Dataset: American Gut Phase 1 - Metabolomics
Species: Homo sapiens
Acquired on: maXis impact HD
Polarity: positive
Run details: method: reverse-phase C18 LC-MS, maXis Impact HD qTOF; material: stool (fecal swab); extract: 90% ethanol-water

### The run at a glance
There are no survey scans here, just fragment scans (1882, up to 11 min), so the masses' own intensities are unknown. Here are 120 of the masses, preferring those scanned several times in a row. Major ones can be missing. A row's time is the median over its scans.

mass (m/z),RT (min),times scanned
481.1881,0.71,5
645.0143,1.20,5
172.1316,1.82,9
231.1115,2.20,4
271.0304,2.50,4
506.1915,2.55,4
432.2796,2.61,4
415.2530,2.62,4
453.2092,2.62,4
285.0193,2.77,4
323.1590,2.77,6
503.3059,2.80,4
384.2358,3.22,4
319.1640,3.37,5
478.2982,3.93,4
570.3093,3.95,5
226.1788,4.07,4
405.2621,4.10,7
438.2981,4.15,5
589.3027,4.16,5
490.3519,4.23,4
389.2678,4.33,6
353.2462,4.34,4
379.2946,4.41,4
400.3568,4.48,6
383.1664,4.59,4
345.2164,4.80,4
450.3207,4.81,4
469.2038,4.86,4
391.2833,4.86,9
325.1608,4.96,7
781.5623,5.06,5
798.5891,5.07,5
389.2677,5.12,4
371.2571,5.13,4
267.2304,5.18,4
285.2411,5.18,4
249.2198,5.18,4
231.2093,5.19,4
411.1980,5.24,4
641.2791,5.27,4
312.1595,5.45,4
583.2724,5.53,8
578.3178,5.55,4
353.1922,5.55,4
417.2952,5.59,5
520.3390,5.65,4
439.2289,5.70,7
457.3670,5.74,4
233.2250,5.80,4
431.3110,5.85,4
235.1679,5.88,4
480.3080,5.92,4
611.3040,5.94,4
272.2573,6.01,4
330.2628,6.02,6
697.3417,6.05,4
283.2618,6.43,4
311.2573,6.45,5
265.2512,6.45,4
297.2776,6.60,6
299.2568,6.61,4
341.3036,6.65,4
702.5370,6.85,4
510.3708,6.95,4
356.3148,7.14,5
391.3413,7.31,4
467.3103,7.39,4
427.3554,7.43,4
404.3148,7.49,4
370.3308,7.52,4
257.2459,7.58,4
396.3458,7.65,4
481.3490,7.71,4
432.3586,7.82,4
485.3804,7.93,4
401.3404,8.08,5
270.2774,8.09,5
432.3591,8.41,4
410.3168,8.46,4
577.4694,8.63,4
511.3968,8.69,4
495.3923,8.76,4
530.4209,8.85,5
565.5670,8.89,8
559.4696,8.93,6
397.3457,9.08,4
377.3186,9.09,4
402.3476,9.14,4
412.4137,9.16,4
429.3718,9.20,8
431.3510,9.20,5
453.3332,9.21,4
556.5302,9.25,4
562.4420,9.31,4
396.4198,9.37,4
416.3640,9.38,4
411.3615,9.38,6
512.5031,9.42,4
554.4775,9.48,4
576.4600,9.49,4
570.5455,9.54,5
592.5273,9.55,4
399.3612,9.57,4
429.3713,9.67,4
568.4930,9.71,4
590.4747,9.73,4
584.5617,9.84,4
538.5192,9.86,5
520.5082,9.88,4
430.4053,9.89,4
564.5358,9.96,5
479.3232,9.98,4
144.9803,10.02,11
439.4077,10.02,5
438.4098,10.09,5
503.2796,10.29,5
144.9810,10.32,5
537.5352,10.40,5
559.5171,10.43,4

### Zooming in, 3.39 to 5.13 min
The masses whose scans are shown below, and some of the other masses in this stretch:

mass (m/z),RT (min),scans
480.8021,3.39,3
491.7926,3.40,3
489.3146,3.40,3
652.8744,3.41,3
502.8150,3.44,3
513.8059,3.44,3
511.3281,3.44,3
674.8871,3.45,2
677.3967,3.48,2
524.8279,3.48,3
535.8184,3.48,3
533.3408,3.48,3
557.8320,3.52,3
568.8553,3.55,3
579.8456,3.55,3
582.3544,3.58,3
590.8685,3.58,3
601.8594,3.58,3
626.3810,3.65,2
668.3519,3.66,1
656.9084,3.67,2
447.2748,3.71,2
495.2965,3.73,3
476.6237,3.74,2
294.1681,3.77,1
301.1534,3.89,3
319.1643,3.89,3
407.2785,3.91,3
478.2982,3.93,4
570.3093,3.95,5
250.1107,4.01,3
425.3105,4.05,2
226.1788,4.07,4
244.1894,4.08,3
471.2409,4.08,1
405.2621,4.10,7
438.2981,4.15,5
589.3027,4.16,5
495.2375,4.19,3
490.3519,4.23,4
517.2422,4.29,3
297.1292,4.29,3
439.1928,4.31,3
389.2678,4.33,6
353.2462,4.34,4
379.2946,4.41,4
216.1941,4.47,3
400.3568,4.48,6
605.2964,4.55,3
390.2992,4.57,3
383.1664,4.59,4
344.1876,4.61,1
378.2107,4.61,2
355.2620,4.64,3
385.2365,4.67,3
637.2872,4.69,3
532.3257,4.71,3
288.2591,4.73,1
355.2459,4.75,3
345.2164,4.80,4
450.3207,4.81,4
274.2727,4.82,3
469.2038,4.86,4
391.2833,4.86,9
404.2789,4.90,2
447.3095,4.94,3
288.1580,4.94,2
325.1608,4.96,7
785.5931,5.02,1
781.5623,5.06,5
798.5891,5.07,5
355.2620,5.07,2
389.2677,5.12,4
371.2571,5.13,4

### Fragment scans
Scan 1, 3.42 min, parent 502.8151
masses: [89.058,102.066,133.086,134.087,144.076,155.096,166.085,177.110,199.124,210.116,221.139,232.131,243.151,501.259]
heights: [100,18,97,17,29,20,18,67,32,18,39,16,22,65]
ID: By mass alone: 133.086 C6H13O3+, 89.058 C4H9O2+. Possible markers: 133.086 (polyethylene glycol unit), 89.058 (polyethylene glycol unit). Formula: undetermined. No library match.

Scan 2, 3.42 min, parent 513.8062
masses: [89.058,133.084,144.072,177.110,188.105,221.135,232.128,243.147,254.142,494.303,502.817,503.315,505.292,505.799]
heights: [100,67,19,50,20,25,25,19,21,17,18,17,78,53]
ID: By mass alone: 89.058 C4H9O2+. Possible markers: 89.058 (polyethylene glycol unit). Formula: undetermined. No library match.

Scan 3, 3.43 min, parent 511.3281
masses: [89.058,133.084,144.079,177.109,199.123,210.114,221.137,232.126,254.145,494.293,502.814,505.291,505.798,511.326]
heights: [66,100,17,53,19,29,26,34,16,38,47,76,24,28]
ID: Best ion formula, uncertain: C28H47O8+. A better scan would help confirm this. Some main peaks are unassigned, so the spectrum may be mixed.

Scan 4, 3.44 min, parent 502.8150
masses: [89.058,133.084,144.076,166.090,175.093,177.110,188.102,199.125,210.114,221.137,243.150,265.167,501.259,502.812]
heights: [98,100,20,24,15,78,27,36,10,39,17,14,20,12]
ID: By mass alone: 89.058 C4H9O2+. Possible markers: 89.058 (polyethylene glycol unit). Formula: undetermined. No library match.

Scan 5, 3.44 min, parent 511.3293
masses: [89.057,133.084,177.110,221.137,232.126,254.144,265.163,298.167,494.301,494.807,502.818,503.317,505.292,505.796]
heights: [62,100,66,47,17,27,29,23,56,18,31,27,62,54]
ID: Mass differences fit NH3 to 494.301. Formula: undetermined. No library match.

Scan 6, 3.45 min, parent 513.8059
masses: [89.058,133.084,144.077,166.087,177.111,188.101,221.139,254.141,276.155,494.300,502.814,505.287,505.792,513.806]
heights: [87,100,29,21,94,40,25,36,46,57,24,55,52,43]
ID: By mass alone: 89.058 C4H9O2+. Possible markers: 89.058 (polyethylene glycol unit). Formula: undetermined. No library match.

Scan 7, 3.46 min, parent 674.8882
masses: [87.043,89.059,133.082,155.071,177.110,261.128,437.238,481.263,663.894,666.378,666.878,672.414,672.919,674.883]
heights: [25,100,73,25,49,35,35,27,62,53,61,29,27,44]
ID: By mass alone: 89.059 C4H9O2+, 87.043 C4H7O2+. Possible markers: 89.059 (polyethylene glycol unit). Formula: undetermined. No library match.

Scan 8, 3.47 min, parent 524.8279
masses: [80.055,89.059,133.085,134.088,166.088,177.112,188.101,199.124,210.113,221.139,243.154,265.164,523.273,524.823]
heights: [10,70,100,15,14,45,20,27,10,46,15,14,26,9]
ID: By mass alone: 133.085 C6H13O3+, 89.059 C4H9O2+. Possible markers: 133.085 (polyethylene glycol unit), 89.059 (polyethylene glycol unit). Formula: undetermined. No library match.

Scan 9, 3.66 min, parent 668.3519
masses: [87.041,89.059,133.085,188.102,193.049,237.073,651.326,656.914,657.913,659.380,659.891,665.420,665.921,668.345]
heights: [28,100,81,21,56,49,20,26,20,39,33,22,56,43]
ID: Ion C30H54NO15+, likely [M+NH4]+ of C30H50O15; structure open.
Structure candidates for C30H50O15 [M+NH4]+, most likely first:
13% O=C(O)c1ccccc1C(=O)OCCOCCOCCOCCOCCOCCOCCOCCOCCOCCOCCO (in silico)
3% O=C(OCCOCCOCCOCCOCCO)c1ccccc1C(=O)OCCOCCOCCOCCOCCOCCO (in silico)
84% other
Peak assignments:
668.345: C30H54NO15+ precursor
237.073: C12H13O5+
193.049: C10H9O4+
133.085: C6H13O3+
89.059: C4H9O2+

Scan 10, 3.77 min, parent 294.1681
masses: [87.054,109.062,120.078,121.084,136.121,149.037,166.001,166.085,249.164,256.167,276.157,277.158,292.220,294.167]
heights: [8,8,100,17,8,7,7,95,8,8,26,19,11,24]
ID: Best ion formula, uncertain: C16H24NO4+.

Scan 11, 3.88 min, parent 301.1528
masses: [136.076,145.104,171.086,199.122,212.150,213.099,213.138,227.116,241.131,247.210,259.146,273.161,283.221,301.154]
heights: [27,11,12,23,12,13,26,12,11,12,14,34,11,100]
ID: Mass differences fit C2H4O2 to 241.131. Formula: undetermined. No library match.

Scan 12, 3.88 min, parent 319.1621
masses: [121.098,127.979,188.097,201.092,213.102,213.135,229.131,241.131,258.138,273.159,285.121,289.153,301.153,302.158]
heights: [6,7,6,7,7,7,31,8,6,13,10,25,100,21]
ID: Ion C17H23N2O4+, likely [M+H]+ of C17H22N2O4; structure open. A better scan would help confirm this.
Peak assignments:
301.153: C17H21N2O3+ (H2O lost)
289.153: C16H21N2O3+ (CH2O lost)
285.121: C16H17N2O3+
273.159: C16H21N2O2+ (CH2O2 lost)
241.131: C15H17N2O+ (C2H6O3 lost)
229.131: C14H17N2O+ (C3H6O3 lost)

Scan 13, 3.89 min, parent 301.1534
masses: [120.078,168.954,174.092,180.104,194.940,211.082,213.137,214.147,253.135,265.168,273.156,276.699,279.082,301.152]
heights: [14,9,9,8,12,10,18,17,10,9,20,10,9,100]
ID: Ion C17H21N2O3+, likely [M+H]+ of C17H20N2O3; structure open.

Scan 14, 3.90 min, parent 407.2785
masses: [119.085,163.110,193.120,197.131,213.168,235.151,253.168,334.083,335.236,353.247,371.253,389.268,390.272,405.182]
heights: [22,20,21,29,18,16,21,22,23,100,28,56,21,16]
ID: Composition C24H39O5+; not identified further.

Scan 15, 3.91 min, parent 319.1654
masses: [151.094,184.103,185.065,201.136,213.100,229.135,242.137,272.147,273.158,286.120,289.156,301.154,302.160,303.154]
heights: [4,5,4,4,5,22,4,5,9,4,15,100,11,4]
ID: Ion C17H23N2O4+, likely [M+H]+ of C17H22N2O4; structure open. A better scan would help confirm this.
Peak assignments:
301.154: C17H21N2O3+ (H2O lost)
273.158: C16H21N2O2+ (CH2O2 lost)
242.137: C12H20NO4+ (C5H3N lost)
213.100: C13H13N2O+

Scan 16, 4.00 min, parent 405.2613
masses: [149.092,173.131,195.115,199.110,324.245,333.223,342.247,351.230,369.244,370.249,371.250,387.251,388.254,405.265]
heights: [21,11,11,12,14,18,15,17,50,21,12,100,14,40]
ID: Composition C24H37O5+; not identified further.
Peak assignments:
387.251: C24H35O4+ (H2O lost)
351.230: C24H31O2+ (3 H2O lost)
199.110: C14H15O+
195.115: C15H15+
173.131: C13H17+

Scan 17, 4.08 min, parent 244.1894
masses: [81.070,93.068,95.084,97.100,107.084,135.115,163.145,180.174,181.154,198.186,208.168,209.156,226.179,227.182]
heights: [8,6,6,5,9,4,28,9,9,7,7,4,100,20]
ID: Ion C13H26NO3+, likely [M+H]+ of C13H25NO3; structure open.
Peak assignments:
226.179: C13H24NO2+ (H2O lost)
208.168: C13H22NO+ (2 H2O lost)
180.174: C12H22N+ (CH2O2 + H2O lost)
107.084: C8H11+
97.100: C7H13+
95.084: C7H11+
93.068: C7H9+

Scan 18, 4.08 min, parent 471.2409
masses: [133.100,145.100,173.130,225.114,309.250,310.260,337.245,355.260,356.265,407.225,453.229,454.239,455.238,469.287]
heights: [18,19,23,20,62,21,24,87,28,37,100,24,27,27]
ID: Composition C24H39O7S+; not identified further. A better scan would help confirm this. Some main peaks are unassigned, so the spectrum may be mixed.

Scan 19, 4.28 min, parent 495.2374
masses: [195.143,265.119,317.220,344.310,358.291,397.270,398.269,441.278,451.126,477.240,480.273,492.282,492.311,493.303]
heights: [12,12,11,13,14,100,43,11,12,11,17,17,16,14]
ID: Best ion formula, uncertain: C24H40NaO7S+.

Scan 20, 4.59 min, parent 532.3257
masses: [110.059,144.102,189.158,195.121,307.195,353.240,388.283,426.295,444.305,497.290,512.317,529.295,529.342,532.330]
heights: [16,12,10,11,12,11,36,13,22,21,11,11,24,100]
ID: Mass differences fit HF to 512.317. Formula: undetermined. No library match.

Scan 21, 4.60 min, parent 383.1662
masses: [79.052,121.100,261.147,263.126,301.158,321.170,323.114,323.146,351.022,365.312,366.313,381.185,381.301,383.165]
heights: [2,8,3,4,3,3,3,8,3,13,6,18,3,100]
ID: Best ion formula, uncertain: C17H28NaO8+. A better scan would help confirm this.

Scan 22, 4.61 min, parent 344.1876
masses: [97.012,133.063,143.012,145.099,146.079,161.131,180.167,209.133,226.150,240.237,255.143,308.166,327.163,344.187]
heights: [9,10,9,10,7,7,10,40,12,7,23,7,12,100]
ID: Mass differences fit 2 H2O to 308.166. By mass alone: 161.131 C12H17+, 146.079 C6H12NO3+, 145.099 C11H13+. Formula: undetermined. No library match.

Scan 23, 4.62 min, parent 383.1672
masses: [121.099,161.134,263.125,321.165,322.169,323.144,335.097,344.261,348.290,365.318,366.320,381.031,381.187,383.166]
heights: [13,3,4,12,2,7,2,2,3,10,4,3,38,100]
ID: Best ion formula, uncertain: C17H28NaO8+. A better scan would help confirm this.

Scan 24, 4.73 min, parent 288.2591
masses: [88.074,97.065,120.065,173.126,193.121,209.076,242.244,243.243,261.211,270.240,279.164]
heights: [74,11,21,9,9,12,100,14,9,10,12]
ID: By mass alone: 88.074 C4H10NO+. Formula: undetermined. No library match.

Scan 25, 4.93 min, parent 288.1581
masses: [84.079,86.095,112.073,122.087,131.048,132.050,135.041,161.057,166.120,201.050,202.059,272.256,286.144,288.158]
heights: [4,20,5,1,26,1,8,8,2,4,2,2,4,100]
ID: Ion C17H22NO3+, likely [M+H]+ of C17H21NO3; structure open. A better scan would help confirm this.
Structure candidates for C17H21NO3 [M+H]+, most likely first:
31% Piperanine, O=C(C=CCCc1ccc2c(c1)OCO2)N1CCCCC1
11% 5-(1,3-benzodioxol-5-yl)-1-piperidin-1-ylpent-3-en-1-one, O=C(CC=CCc1ccc2c(c1)OCO2)N1CCCCC1
58% other
Peak assignments:
288.158: C17H22NO3+ precursor
166.120: C10H16NO+
161.057: C10H9O2+
131.048: C9H7O+
86.095: C5H12N+
84.079: C5H10N+

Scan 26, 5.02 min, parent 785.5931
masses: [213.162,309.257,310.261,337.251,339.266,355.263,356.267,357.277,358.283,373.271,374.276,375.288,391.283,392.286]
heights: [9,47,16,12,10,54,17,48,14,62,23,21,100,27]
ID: Best ion formula, uncertain: C48H81O8+.
Peak assignments:
391.283: C24H39O4+
375.288: C24H39O3+
373.271: C24H37O3+
357.277: C24H37O2+
339.266: C24H35O+
337.251: C24H33O+
213.162: C16H21+

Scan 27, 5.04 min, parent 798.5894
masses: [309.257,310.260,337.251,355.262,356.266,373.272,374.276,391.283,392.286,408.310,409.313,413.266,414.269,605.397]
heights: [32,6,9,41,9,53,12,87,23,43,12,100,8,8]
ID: Best ion formula, uncertain: C48H80NO8+. Another ion of the same compound would help confirm this.
Peak assignments:
605.397: C35H57O8+
413.266: C26H37O4+
337.251: C24H33O+
309.257: C23H33+

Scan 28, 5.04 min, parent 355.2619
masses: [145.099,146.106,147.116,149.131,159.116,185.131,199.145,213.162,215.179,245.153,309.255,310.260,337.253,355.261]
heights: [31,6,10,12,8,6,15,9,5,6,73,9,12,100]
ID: Composition C24H35O2+; not identified further.
Peak assignments:
355.261: C24H35O2+ precursor
309.255: C23H33+ (CH2O2 lost)
213.162: C16H21+
199.145: C15H19+
185.131: C14H17+
159.116: C12H15+
149.131: C11H17+
147.116: C11H15+
145.099: C11H13+

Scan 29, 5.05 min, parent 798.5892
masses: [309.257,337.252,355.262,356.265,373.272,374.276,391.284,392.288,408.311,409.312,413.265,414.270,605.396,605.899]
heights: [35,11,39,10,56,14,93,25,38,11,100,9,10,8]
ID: Best ion formula, uncertain: C48H80NO8+. Another ion of the same compound would help confirm this.
Peak assignments:
605.396: C35H57O8+
413.265: C26H37O4+
391.284: C27H37NO+•
355.262: C24H35O2+
309.257: C23H33+

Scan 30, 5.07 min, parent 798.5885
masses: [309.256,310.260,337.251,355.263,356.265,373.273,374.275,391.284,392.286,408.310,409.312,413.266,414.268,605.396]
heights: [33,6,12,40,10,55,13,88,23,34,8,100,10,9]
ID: Best ion formula, uncertain: C48H80NO8+. Another ion of the same compound would help confirm this.
Peak assignments:
605.396: C35H57O8+
413.266: C26H37O4+
408.310: C24H42NO4+
391.284: C27H37NO+•
337.251: C24H33O+
309.256: C23H33+

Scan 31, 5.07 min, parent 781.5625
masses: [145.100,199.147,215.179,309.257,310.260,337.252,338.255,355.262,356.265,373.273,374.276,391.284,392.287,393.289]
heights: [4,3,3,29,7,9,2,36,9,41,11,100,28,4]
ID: Composition C48H77O8+; not identified further.

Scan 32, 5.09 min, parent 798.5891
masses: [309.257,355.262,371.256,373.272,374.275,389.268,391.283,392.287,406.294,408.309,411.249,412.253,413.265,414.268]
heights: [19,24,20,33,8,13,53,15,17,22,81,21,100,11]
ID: Best ion formula, uncertain: C48H80NO8+. Another ion of the same compound would help confirm this.
Peak assignments:
413.265: C26H37O4+
411.249: C26H35O4+
408.309: C24H42NO4+
406.294: C24H40NO4+
389.268: C27H35NO+•
371.256: C24H35O3+
355.262: C24H35O2+
309.257: C23H33+

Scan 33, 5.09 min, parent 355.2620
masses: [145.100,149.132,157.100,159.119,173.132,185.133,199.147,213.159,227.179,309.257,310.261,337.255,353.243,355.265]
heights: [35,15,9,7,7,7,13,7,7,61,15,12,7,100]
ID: By mass alone: 173.132 C13H17+, 157.100 C12H13+, 149.132 C11H17+, 145.100 C11H13+. Formula: undetermined. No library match.

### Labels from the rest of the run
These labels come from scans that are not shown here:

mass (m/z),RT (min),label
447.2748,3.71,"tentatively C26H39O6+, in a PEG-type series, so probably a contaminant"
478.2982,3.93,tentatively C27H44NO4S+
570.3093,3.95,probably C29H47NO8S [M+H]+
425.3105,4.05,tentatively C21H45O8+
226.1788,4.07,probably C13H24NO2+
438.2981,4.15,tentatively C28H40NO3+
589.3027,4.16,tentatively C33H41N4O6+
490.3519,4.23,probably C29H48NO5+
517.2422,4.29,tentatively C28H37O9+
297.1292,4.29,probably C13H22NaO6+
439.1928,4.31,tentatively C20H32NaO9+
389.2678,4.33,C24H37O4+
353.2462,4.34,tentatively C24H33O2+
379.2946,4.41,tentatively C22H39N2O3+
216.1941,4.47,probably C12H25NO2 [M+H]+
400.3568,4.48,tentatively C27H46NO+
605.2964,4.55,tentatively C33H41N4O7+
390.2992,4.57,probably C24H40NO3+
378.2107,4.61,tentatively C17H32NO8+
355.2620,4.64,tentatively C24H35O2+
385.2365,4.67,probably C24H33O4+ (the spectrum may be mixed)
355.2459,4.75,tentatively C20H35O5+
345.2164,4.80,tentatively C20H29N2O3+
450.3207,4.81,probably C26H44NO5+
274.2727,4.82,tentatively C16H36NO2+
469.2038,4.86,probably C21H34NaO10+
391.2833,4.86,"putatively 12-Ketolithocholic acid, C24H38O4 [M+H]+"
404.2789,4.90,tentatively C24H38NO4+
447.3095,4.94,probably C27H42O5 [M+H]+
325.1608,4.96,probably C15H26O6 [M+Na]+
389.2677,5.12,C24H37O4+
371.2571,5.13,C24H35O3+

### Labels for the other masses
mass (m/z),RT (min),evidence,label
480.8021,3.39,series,"probably a PEG-type polymer or detergent, one of a series with steps of C2H4O"
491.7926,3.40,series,"probably a PEG-type polymer or detergent, one of a series with steps of C2H4O"
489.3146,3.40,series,"probably a PEG-type polymer or detergent, one of a series with steps of C2H4O"
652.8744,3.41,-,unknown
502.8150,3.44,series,"probably a PEG-type polymer or detergent, one of a series with steps of C2H4O"
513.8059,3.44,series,"probably a PEG-type polymer or detergent, one of a series with steps of C2H4O"
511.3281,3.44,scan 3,"tentatively C28H47O8+ (the spectrum may be mixed), in a PEG-type series, so probably a contaminant"
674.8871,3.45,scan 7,unknown
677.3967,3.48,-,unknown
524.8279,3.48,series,"probably a PEG-type polymer or detergent, one of a series with steps of C2H4O"
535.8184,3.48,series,"probably a PEG-type polymer or detergent, one of a series with steps of C2H4O"
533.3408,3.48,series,"probably a PEG-type polymer or detergent, one of a series with steps of C2H4O"
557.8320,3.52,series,"probably a PEG-type polymer or detergent, one of a series with steps of C2H4O"
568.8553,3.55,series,"probably a PEG-type polymer or detergent, one of a series with steps of C2H4O"
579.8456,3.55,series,"probably a PEG-type polymer or detergent, one of a series with steps of C2H4O"
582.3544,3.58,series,"probably a PEG-type polymer or detergent, one of a series with steps of C2H4O"
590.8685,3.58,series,"probably a PEG-type polymer or detergent, one of a series with steps of C2H4O"
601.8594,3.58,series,"probably a PEG-type polymer or detergent, one of a series with steps of C2H4O"
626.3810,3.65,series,"probably a PEG-type polymer or detergent, one of a series with steps of C2H4O"
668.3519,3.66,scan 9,probably C30H50O15 [M+NH4]+
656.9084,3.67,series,"probably a PEG-type polymer or detergent, one of a series with steps of C2H4O"
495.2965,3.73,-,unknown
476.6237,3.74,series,"probably a PEG-type polymer or detergent, one of a series with steps of C2H4O"
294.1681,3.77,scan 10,tentatively C16H24NO4+
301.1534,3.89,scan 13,probably C17H20N2O3 [M+H]+
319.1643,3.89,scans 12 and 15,probably C17H22N2O4 [M+H]+
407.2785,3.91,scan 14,probably C24H39O5+
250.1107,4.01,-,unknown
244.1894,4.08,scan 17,probably C13H25NO3 [M+H]+
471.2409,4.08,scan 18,probably C24H39O7S+ (the spectrum may be mixed)
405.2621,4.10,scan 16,C24H37O5+
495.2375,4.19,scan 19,tentatively C24H40NaO7S+
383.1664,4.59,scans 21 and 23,tentatively C17H28NaO8+
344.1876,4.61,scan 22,unknown
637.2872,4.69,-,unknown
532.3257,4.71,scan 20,unknown
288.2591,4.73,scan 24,unknown
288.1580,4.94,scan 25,probably C17H21NO3 [M+H]+
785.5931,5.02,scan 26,tentatively C48H81O8+
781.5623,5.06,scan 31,probably C48H77O8+
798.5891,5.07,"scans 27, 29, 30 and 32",tentatively C48H80NO8+
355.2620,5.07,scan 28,C24H35O2+